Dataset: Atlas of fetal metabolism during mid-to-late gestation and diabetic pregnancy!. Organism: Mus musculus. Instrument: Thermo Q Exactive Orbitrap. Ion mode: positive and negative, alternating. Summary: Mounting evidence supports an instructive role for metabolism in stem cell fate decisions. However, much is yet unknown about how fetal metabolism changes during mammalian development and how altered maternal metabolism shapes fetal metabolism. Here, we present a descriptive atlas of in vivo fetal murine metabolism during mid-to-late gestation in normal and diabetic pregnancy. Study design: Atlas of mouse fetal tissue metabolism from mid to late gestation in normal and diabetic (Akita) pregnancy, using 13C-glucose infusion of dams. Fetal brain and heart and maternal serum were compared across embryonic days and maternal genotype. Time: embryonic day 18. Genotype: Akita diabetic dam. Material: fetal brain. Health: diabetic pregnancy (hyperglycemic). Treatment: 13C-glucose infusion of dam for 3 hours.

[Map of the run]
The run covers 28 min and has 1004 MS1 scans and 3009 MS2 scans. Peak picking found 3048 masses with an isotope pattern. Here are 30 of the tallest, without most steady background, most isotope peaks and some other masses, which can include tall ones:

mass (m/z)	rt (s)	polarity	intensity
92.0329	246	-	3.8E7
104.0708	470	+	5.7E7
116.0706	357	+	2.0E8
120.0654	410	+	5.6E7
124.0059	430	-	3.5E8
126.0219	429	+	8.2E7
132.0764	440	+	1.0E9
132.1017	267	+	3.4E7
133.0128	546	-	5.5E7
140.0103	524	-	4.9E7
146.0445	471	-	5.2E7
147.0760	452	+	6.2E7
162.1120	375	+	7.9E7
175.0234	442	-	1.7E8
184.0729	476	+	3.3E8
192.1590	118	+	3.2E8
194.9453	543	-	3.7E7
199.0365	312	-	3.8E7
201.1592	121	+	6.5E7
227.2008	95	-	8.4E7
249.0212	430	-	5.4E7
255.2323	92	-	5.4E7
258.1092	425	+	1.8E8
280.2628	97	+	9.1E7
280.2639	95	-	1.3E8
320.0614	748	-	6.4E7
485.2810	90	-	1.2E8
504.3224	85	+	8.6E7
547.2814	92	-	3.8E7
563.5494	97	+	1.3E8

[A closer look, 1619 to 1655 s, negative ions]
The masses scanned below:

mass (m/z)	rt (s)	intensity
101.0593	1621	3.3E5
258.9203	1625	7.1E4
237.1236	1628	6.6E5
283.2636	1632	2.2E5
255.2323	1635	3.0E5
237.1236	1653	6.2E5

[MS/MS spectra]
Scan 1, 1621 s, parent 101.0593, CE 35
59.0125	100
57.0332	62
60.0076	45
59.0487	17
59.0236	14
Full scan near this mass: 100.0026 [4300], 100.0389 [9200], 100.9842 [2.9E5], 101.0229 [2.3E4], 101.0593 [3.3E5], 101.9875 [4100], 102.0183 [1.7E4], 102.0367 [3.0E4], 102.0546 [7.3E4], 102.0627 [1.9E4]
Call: Mass differences fit C3H6 to 59.0125. The spectrum may be mixed.

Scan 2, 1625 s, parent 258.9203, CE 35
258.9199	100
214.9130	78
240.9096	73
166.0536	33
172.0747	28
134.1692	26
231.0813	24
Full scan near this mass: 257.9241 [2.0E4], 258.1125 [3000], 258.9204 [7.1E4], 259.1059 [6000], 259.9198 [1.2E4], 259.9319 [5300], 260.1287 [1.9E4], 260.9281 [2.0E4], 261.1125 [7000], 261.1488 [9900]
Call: Reads as inorganic or metal-containing ion. A better scan would help confirm this. (p = 0.78)

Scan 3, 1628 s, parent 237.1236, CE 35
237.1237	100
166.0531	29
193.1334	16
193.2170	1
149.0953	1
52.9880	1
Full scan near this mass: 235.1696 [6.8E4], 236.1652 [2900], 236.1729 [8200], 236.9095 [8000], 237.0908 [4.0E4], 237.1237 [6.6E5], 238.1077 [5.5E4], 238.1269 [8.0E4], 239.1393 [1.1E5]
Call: Ion formula probably C12H17N2O3-. A better scan would help confirm this.

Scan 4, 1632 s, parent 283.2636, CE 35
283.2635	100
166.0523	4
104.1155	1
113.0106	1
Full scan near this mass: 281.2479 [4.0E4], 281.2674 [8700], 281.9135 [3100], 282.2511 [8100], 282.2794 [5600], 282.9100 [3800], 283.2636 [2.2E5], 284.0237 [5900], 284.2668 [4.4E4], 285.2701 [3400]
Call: The ion is C18H35O2-.

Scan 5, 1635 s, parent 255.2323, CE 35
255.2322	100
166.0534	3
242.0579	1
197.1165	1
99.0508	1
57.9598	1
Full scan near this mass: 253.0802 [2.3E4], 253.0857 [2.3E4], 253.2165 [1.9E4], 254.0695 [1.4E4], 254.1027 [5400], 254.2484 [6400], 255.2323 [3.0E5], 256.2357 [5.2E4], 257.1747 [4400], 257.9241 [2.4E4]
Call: The ion is C16H31O2-.

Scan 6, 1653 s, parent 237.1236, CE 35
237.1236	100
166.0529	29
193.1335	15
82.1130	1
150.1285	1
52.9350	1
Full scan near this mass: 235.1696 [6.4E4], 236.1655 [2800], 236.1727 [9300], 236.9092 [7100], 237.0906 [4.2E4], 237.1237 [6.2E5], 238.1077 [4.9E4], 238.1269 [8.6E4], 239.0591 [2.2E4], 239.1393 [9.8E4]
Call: Ion formula probably C12H17N2O3-.

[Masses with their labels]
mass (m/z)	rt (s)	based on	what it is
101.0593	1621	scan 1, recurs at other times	unknown (perhaps background, or a peak's tail)
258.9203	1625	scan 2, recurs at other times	probably an inorganic or metal-containing ion (perhaps background, or a peak's tail)
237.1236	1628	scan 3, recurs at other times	tentatively C12H17N2O3- (perhaps background, or a peak's tail)
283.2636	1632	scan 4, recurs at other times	probably C18H35O2- (perhaps background, or a peak's tail)
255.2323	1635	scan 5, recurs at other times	probably C16H31O2- (perhaps background, or a peak's tail)
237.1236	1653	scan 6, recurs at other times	tentatively C12H17N2O3- (perhaps background, or a peak's tail)